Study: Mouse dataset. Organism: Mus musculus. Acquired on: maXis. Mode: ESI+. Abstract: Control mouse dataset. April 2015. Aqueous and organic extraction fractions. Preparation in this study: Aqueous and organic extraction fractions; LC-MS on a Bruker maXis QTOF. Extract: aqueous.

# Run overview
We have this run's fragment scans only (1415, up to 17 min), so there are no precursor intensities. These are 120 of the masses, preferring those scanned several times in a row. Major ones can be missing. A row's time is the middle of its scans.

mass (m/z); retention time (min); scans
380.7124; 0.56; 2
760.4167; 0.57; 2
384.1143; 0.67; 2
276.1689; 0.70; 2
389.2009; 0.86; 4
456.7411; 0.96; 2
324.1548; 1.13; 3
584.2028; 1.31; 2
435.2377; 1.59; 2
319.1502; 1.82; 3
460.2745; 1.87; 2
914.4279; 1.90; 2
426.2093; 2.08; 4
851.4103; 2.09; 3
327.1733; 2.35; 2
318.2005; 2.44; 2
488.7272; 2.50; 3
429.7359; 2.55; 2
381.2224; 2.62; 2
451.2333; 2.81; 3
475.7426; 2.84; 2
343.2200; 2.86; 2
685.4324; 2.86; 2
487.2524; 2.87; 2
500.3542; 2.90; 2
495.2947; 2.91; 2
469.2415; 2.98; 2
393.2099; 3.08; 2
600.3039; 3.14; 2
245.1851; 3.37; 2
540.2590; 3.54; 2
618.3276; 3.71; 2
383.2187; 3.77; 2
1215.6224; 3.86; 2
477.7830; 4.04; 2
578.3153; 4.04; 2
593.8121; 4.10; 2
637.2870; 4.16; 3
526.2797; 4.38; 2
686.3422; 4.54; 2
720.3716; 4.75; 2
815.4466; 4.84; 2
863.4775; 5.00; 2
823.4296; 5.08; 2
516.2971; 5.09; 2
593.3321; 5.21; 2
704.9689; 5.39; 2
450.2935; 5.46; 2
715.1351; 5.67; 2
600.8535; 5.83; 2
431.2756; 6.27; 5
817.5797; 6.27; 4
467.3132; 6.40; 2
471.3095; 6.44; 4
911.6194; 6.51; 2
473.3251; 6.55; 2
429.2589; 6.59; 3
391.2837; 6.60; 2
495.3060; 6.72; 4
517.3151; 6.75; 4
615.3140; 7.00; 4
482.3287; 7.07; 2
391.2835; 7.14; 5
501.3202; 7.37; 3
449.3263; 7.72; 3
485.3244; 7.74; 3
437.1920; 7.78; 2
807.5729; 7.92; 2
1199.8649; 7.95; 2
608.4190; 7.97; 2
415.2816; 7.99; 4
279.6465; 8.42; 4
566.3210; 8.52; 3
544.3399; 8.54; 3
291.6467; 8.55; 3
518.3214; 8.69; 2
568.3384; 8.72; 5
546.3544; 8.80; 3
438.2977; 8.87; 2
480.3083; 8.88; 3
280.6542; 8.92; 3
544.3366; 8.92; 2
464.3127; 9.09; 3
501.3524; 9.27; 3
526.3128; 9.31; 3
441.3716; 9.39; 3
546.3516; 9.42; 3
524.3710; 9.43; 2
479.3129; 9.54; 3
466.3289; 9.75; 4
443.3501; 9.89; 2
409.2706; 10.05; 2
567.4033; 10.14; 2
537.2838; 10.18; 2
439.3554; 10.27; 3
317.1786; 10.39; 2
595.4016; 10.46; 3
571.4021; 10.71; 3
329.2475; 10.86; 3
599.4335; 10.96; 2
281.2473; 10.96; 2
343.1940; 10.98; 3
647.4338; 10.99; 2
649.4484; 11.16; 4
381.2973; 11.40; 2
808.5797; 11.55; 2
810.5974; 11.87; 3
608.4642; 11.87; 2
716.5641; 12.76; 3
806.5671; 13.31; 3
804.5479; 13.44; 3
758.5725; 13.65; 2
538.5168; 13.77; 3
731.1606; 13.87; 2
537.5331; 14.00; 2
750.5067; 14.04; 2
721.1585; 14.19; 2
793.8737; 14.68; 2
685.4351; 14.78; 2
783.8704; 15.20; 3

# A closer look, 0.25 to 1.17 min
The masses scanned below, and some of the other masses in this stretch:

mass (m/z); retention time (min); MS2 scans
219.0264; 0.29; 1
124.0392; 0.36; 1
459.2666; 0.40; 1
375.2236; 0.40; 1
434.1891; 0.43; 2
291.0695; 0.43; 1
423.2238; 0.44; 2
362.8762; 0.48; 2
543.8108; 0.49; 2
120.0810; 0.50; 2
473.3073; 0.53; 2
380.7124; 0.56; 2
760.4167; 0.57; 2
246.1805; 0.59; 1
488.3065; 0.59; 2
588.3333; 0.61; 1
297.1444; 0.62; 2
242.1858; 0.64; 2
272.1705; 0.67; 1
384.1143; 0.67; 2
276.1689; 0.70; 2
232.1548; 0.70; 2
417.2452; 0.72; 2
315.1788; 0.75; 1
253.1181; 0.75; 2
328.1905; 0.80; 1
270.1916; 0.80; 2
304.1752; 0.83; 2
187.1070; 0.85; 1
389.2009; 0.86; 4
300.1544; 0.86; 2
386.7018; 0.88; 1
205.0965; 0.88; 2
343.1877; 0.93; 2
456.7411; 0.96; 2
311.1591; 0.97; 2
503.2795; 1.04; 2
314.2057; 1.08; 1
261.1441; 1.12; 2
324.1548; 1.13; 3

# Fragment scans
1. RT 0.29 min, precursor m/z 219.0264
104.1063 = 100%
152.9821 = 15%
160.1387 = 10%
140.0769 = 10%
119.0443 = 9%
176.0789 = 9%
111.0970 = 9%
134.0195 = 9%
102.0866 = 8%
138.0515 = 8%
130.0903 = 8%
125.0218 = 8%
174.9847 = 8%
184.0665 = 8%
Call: Formula: undetermined. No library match.

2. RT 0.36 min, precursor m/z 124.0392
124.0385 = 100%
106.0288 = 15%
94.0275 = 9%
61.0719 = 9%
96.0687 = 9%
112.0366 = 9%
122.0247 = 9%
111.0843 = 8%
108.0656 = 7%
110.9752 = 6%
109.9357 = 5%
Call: Likely formula C6H5NO2 ([M+H]+, ion C6H6NO2+).

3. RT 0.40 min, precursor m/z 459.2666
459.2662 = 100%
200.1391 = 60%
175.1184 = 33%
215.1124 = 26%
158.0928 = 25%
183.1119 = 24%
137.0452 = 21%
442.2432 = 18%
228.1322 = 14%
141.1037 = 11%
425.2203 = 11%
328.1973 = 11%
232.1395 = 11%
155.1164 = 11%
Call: Ion formula probably C18H35N8O6+.
Fragment ions:
137.0452 C5H5N4O+
155.1164 C8H15N2O+
175.1184 C6H15N4O2+
183.1119 C9H15N2O2+
200.1391 C9H18N3O2+
215.1124 C8H15N4O3+
232.1395 C8H18N5O3+
328.1973 C14H26N5O4+
459.2662 precursor

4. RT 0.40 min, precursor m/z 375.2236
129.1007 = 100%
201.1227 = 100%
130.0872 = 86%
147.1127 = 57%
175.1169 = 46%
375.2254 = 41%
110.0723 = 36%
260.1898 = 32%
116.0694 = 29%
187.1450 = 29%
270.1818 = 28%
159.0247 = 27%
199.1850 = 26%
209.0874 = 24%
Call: Small ions: 116.0694 C5H10NO2+. Formula: undetermined. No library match.

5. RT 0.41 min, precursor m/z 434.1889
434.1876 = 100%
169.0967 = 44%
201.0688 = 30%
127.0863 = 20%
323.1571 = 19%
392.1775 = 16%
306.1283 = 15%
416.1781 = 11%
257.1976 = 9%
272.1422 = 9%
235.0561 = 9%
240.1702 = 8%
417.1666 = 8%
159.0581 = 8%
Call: Likely formula C17H31N5O4S2 ([M+H]+, ion C17H32N5O4S2+). This scan alone may not settle the call.
Fragment ions:
127.0863 C6H11N2O+
159.0581 C6H11N2OS+
169.0967 C8H13N2O2+
240.1702 C12H22N3O2+
272.1422 C12H22N3O2S+
306.1283 C12H24N3O2S2+
392.1775 C15H30N5O3S2+
416.1781 C17H30N5O3S2+
434.1876 precursor

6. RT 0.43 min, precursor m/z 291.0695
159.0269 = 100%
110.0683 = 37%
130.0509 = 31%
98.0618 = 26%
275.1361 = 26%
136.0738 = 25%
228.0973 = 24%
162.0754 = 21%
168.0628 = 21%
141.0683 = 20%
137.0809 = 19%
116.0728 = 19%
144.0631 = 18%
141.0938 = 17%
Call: Composition C10H12N4NaO5+; not identified further. This ion alone may not settle the call.

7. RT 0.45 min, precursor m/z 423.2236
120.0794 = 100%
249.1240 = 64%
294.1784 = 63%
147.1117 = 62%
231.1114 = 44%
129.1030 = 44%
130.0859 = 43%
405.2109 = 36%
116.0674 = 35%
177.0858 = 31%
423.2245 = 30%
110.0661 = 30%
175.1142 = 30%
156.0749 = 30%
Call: Ion formula probably C20H31N4O6+.
Chance of each structure for C20H30N4O6 [M+H]+:
15% glutamylphenylalanyllysine, NCCCCC(NC(=O)C(Cc1ccccc1)NC(=O)C(N)CCC(=O)O)C(=O)O
8% phenylalanylglutamyllysine, NCCCCC(NC(=O)C(CCC(=O)O)NC(=O)C(N)Cc1ccccc1)C(=O)O
4% NCCCCC(NC(=O)C(Cc1ccccc1)NC(=O)CCC(N)C(=O)O)C(=O)O (in silico)
73% none of these
Fragment ions:
130.0859 C6H12NO2+
147.1117 C6H15N2O2+
177.0858 C6H13N2O4+
231.1114 C13H15N2O2+
249.1240 C13H17N2O3+
294.1784 C15H24N3O3+
405.2109 C20H29N4O5+
423.2245 precursor

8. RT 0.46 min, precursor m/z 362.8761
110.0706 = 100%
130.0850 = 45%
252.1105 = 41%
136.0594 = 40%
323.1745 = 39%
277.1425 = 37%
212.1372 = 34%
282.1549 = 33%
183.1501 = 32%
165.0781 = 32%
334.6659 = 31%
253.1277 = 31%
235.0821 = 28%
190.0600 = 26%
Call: Formula: undetermined. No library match.

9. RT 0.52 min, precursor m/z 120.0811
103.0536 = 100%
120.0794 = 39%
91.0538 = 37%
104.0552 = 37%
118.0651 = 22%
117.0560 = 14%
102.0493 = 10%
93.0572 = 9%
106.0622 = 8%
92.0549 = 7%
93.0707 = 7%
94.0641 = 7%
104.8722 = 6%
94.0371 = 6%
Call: Composition C8H10N+; not identified further.
Fragment ions:
91.0538 C7H7+
94.0641 C6H8N+
103.0536 C8H7+

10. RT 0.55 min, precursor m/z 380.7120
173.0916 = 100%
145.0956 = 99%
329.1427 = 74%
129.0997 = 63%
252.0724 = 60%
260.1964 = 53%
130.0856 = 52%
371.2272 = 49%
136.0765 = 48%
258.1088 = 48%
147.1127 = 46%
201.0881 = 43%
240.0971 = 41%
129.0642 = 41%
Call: Small ions: 145.0956 C6H13N2O2+. Formula: undetermined. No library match.

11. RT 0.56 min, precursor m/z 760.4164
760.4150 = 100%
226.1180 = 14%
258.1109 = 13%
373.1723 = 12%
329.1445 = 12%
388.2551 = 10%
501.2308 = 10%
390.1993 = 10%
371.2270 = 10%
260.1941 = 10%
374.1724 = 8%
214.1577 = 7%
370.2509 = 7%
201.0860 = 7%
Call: Formula: undetermined. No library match.

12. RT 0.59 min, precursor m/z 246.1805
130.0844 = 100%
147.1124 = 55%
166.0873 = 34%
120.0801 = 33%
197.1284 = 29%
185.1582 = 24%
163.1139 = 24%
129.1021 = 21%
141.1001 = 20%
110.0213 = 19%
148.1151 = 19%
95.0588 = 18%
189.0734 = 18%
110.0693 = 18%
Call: Formula: undetermined. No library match.

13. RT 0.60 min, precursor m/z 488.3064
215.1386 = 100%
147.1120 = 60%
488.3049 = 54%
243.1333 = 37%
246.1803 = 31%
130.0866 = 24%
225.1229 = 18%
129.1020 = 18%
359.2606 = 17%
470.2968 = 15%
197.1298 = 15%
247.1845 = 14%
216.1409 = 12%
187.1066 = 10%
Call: Likely formula C22H41N5O7 ([M+H]+, ion C22H42N5O7+). Class: Polypeptides.
Chance of each structure for C22H41N5O7 [M+H]+:
8% CC(C)CC(NC(=O)C(N)CCC(=O)O)C(=O)NC(C(=O)NC(CCCCN)C(=O)O)C(C)C (in silico)
7% CCC(C)C(NC(=O)C(N)CCC(=O)O)C(=O)NC(C(=O)NC(CCCCN)C(=O)O)C(C)C (in silico)
85% none of these
Fragment ions:
130.0866 C6H12NO2+
147.1120 C6H15N2O2+
187.1066 C8H15N2O3+
215.1386 C10H19N2O3+
225.1229 C11H17N2O3+
243.1333 C11H19N2O4+
246.1803 C11H24N3O3+
470.2968 C22H40N5O6+
488.3049 precursor

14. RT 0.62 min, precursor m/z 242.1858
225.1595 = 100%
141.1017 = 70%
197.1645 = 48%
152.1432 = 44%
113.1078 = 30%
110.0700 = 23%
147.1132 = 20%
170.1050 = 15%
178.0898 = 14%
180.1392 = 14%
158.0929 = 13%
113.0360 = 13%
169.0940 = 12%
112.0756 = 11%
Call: Likely formula C12H23N3O2 ([M+H]+, ion C12H24N3O2+).
Chance of each structure for C12H23N3O2 [M+H]+:
25% 3-(4-aminobutyl)-6-(2-methylpropyl)piperazine-2,5-dione, CC(C)CC1NC(=O)C(CCCCN)NC1=O
6% 3-(4-aminobutyl)-6-[(2S)-butan-2-yl]piperazine-2,5-dione, CCC(C)C1NC(=O)C(CCCCN)NC1=O (in silico)
69% none of these
Fragment ions:
110.0700 C5H8N3+
112.0756 C6H10NO+
113.1078 C6H13N2+
141.1017 C7H13N2O+
147.1132 C6H15N2O2+
152.1432 C10H18N+
197.1645 C11H21N2O+
225.1595 C12H21N2O2+

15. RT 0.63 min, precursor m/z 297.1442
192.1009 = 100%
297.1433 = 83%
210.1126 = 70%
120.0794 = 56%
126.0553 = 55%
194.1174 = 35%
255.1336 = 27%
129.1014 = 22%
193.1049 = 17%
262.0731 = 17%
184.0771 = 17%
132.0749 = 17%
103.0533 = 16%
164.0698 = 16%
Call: Ion formula probably C14H21N2O5+.
Fragment ions:
103.0533 C8H7+
126.0553 C6H8NO2+
164.0698 C9H10NO2+
192.1009 C11H14NO2+
194.1174 C11H16NO2+
210.1126 C11H16NO3+
255.1336 C12H19N2O4+
297.1433 precursor

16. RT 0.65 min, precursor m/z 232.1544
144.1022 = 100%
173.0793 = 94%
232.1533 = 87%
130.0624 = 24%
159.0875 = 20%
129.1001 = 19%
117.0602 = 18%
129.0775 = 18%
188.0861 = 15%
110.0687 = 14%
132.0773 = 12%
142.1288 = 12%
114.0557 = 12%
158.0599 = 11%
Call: Ion formula probably C11H22NO4+.
Fragment ions:
144.1022 C7H14NO2+
173.0793 C8H13O4+
232.1533 precursor

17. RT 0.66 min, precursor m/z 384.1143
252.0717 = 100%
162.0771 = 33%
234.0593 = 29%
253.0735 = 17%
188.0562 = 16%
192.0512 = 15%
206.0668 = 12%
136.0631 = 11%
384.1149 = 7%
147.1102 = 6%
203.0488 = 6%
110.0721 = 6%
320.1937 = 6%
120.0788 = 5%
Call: Formula C14H17N5O8, ion [M+H]+. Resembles S-N6-succinyladenosine (O=C(O)CC(Nc1ncnc2c1ncn2C1OC(CO)C(O)C1O)C(=O)O) but not peak for peak; possibly an isomer. Class: Nucleosides, nucleotides, and analogues / Purine nucleosides.
Fragment ions:
136.0631 C7H8N2O+•
162.0771 C7H8N5+
188.0562 C8H6N5O+
192.0512 C7H6N5O2+
206.0668 C8H8N5O2+
234.0593 C8H12NO7+
252.0717 C9H10N5O4+
384.1149 precursor

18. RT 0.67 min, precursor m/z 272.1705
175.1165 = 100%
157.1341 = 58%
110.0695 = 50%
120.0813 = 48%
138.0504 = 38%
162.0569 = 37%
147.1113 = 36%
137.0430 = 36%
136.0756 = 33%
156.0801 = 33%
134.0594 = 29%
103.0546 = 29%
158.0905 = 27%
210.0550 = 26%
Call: Small ions: 147.1113 C6H15N2O2+. Formula: undetermined. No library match.

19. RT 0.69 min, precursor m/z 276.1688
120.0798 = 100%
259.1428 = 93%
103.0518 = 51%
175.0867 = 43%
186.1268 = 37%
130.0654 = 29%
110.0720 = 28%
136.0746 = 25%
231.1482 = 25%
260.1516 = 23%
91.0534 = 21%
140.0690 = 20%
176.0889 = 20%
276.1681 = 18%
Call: Neutral losses: NH3 to 259.1428. Small ions: 91.0534 C7H7+. Possible markers: 91.0534 (benzyl or tropylium). Formula: undetermined. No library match.

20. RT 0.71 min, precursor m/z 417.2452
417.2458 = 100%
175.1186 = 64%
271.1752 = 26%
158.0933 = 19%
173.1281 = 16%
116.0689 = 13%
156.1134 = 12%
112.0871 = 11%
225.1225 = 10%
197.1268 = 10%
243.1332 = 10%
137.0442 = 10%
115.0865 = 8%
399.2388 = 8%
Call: Ion formula probably C17H33N6O6+. Class: Polypeptides.
Chance of each structure for C17H32N6O6 [M+H]+:
9% CC(C)CC(NC(=O)CCC(N)C(=O)O)C(=O)NC(CCCN=C(N)N)C(=O)O
5% glutamylleucylarginine, CC(C)CC(NC(=O)C(N)CCC(=O)O)C(=O)NC(CCCN=C(N)N)C(=O)O
4% glutamylisoleucylarginine, CCC(C)C(NC(=O)C(N)CCC(=O)O)C(=O)NC(CCCN=C(N)N)C(=O)O
82% none of these
Fragment ions:
112.0871 C5H10N3+
115.0865 C5H11N2O+
156.1134 C7H14N3O+
173.1281 C8H17N2O2+
175.1186 C6H15N4O2+
197.1268 C10H17N2O2+
225.1225 C11H17N2O3+
243.1332 C11H19N2O4+
271.1752 C12H23N4O3+
417.2458 precursor

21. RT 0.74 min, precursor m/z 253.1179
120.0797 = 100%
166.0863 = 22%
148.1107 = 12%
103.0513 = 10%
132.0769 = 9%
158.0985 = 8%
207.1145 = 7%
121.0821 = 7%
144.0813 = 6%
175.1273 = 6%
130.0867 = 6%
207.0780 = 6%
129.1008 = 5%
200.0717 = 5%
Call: Tentatively Ser-phe, NC(CO)C(=O)NC(Cc1ccccc1)C(=O)O or a related isomer (C12H16N2O4, [M+H]+). Class: Carboxylic acids and derivatives.
Chance of each structure for C12H16N2O4 [M+H]+:
15% Ser-phe, NC(CO)C(=O)NC(Cc1ccccc1)C(=O)O
4% H-Phe-Ser-OH, NC(Cc1ccccc1)C(=O)NC(CO)C(=O)O
3% NCC(O)C(=O)NC(Cc1ccccc1)C(=O)O (in silico)
78% none of these
Fragment ions:
130.0867 C6H12NO2+
148.1107 C10H14N+
166.0863 C9H12NO2+

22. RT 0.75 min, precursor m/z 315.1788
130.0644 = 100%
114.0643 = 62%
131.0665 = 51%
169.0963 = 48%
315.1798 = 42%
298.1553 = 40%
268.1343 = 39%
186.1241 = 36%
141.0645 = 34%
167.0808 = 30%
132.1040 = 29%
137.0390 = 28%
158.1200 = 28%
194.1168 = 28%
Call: Small ions: 130.0644 C9H8N+. Possible markers: 130.0644 (indole methylene). Formula: undetermined. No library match.

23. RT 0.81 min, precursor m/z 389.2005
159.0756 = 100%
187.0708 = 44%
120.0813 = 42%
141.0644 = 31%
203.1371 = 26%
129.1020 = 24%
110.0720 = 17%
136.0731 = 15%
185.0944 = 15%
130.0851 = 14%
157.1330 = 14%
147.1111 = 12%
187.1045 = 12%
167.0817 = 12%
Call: Small ions: 159.0756 C6H11N2O3+, 147.1111 C6H15N2O2+. Formula: undetermined. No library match.

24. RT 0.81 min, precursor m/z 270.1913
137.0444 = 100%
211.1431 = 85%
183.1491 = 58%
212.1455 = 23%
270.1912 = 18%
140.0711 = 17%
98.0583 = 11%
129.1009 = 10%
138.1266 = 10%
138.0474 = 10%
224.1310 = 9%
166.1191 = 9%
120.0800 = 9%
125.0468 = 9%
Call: Tentatively cyclo(L-Leu-Arg), CC(C)CC1NC(=O)C(CCCNC(=N)N)NC1=O or a related isomer (C12H23N5O2, [M+H]+). Class: Carboxylic acids and derivatives. This scan alone may not settle the call.
Fragment ions:
137.0444 C5H5N4O+
138.1266 C9H16N+
140.0711 C7H10NO2+
183.1491 C10H19N2O+
211.1431 C11H19N2O2+
270.1912 precursor

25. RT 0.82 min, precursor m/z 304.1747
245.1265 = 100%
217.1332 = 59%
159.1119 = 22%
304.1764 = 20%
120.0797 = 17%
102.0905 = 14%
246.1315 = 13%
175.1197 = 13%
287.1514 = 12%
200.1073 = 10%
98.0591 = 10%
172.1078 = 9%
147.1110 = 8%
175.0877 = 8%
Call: Likely N=C(N)NCCCC1NC(=O)C(Cc2ccccc2)NC1=O or a close isomer (C15H21N5O2, [M+H]+). Class: Carboxylic acids and derivatives. This scan alone may not settle the call.
Fragment ions:
98.0591 C5H8NO+
102.0905 C5H12NO+
159.1119 C7H15N2O2+
172.1078 C7H14N3O2+
200.1073 C13H14NO+
217.1332 C13H17N2O+
245.1265 C14H17N2O2+
304.1764 precursor

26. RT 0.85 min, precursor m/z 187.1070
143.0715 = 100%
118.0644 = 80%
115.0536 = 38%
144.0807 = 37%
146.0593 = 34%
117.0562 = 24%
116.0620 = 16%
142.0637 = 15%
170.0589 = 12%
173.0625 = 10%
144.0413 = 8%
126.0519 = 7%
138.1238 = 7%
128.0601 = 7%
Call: Formula: undetermined. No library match.

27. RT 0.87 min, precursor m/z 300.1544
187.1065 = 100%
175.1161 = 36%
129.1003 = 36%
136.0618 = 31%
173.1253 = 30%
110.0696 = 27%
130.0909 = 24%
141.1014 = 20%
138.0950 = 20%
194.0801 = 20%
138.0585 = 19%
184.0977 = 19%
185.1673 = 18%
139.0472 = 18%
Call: Ion formula probably C13H22N3O5+. This spectrum alone may not be enough to confirm it.

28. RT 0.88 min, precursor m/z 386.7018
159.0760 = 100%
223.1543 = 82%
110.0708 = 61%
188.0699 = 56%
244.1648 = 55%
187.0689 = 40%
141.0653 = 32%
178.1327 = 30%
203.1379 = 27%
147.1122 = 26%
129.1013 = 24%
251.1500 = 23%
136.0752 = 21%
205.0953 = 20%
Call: Formula: undetermined. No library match.

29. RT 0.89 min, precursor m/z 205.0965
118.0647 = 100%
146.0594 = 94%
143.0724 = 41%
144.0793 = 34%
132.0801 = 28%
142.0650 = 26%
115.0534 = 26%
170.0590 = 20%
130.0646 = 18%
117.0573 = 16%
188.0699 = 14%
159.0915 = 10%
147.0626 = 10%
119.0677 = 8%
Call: [M+H]+, C11H12N2O2, NC(Cc1c[nH]c2ccccc12)C(=O)O, Tryptophan [level 2]. Belongs to Indoles and derivatives.
Fragment ions:
115.0534 C9H7+
117.0573 C8H7N+•
118.0647 C8H8N+ (piece *c1c[nH]c2ccccc12)
130.0646 C9H8N+ indolylmethyl (quinolinium)
132.0801 C9H10N+ (piece *Cc1c[nH]c2ccccc12)
142.0650 C10H8N+
143.0724 C10H9N+•
144.0793 C10H10N+
146.0594 C9H8NO+
159.0915 C10H11N2+ tryptophan immonium
170.0590 C11H8NO+
188.0699 C11H10NO2+

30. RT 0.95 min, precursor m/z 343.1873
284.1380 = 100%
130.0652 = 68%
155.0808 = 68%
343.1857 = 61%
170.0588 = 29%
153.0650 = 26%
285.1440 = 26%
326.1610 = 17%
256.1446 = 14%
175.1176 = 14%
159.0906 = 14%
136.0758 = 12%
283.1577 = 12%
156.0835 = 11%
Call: Ion formula probably C17H23N6O2+.
Fragment ions:
130.0652 C9H8N+
136.0758 C8H10NO+
153.0650 C7H9N2O2+
155.0808 C7H11N2O2+
159.0906 C10H11N2+
170.0588 C11H8NO+
175.1176 C6H15N4O2+
256.1446 C15H18N3O+
284.1380 C16H18N3O2+
326.1610 C17H20N5O2+
343.1857 precursor

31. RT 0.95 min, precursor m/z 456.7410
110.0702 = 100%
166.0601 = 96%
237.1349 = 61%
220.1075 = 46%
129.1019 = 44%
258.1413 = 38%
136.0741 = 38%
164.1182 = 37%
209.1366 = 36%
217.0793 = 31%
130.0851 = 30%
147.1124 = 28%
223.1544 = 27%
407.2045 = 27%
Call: Small ions: 110.0702 C5H8N3+. Possible markers: 110.0702 (histidine immonium). Formula: undetermined. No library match.

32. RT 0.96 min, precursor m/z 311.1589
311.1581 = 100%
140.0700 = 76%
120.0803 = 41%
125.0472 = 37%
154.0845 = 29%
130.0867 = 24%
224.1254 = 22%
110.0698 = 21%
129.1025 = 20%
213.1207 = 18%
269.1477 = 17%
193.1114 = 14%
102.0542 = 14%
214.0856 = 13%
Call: Neutral losses: C2H2O to 269.1477. Small ions: 130.0867 C6H12NO2+, 102.0542 C4H8NO2+. Formula: undetermined. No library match.

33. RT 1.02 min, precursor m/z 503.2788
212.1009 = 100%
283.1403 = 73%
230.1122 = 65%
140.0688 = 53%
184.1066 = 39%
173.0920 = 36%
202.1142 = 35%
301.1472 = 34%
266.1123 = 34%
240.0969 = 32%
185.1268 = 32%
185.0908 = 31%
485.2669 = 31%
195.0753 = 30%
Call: Likely formula C21H38N6O8 ([M+H]+, ion C21H39N6O8+).
Chance of each structure for C21H38N6O8 [M+H]+:
13% CC(C)CC(NC(=O)C(C)NC(=O)C(NC(=O)C(N)CCC(N)=O)C(C)O)C(=O)NC(C)C(=O)O (in silico)
87% none of these
Fragment ions:
140.0688 C5H8N4O+•
173.0920 C7H13N2O3+
184.1066 C8H14N3O2+
185.0908 C8H13N2O3+
185.1268 C9H17N2O2+
195.0753 C9H11N2O3+
230.1122 C9H16N3O4+
240.0969 C10H14N3O4+
266.1123 C12H16N3O4+
485.2669 C21H37N6O7+

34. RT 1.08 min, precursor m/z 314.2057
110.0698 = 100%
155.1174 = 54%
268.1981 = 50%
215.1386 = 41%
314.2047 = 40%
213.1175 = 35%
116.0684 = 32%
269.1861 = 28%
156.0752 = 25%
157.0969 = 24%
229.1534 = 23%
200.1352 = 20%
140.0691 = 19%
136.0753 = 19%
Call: Ion formula probably C15H28N3O4+. This spectrum alone may not be enough to confirm it.

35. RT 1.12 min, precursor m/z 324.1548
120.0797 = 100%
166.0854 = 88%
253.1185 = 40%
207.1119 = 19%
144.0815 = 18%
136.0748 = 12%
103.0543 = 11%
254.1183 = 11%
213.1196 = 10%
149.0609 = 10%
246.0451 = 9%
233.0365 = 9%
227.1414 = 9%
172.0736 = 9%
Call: Likely Ala-Ser-Phe, CC(N)C(=O)NC(CO)C(=O)NC(Cc1ccccc1)C(=O)O or a close isomer (C15H21N3O5, [M+H]+).
Fragment ions:
103.0543 C8H7+
136.0748 C8H10NO+
166.0854 C9H12NO2+
207.1119 C11H15N2O2+
253.1185 C12H17N2O4+

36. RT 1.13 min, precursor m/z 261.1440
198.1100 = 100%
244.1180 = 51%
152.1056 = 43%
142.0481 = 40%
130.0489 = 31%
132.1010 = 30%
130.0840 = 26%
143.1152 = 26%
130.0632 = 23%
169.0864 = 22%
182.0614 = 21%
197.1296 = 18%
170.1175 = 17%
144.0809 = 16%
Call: Ion formula probably C11H21N2O5+. This scan alone may not settle the call.

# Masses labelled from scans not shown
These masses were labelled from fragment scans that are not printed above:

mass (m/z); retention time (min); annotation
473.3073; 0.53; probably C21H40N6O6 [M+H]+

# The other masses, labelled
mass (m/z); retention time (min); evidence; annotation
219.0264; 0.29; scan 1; no label
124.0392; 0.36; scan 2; probably C6H5NO2 [M+H]+
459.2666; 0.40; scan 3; tentatively C18H35N8O6+
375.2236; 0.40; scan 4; no label
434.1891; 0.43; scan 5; probably C17H31N5O4S2 [M+H]+
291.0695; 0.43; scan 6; probably C10H12N4NaO5+
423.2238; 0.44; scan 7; tentatively C20H31N4O6+
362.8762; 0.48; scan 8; no label
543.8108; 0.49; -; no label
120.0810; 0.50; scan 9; C8H10N+
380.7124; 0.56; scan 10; no label
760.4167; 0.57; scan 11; no label
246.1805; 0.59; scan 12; no label
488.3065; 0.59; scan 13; probably C22H41N5O7 [M+H]+
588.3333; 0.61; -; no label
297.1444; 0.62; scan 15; tentatively C14H21N2O5+
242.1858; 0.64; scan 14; probably C12H23N3O2 [M+H]+
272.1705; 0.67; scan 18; no label
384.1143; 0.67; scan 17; tentatively S-N6-succinyladenosine or an isomer, C14H17N5O8 [M+H]+
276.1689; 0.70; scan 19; no label
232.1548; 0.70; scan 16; tentatively C11H22NO4+
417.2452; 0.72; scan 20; tentatively C17H33N6O6+
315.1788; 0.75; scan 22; no label
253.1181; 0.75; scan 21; tentatively Ser-phe or an isomer, C12H16N2O4 [M+H]+
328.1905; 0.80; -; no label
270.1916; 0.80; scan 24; tentatively cyclo(L-Leu-Arg) or an isomer, C12H23N5O2 [M+H]+
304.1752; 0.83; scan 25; likely N=C(N)NCCCC1NC(=O)C(Cc2ccccc2)NC1=O or an isomer, C15H21N5O2 [M+H]+
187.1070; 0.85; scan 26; no label
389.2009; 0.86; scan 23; no label
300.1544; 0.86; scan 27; tentatively C13H22N3O5+
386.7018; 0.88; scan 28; no label
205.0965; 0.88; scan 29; putatively Tryptophan, C11H12N2O2 [M+H]+
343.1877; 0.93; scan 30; tentatively C17H23N6O2+
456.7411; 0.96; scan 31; no label
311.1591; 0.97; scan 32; no label
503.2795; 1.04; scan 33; probably C21H38N6O8 [M+H]+
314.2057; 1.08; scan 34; tentatively C15H28N3O4+
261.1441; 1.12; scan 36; tentatively C11H21N2O5+
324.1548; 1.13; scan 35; likely Ala-Ser-Phe or an isomer, C15H21N3O5 [M+H]+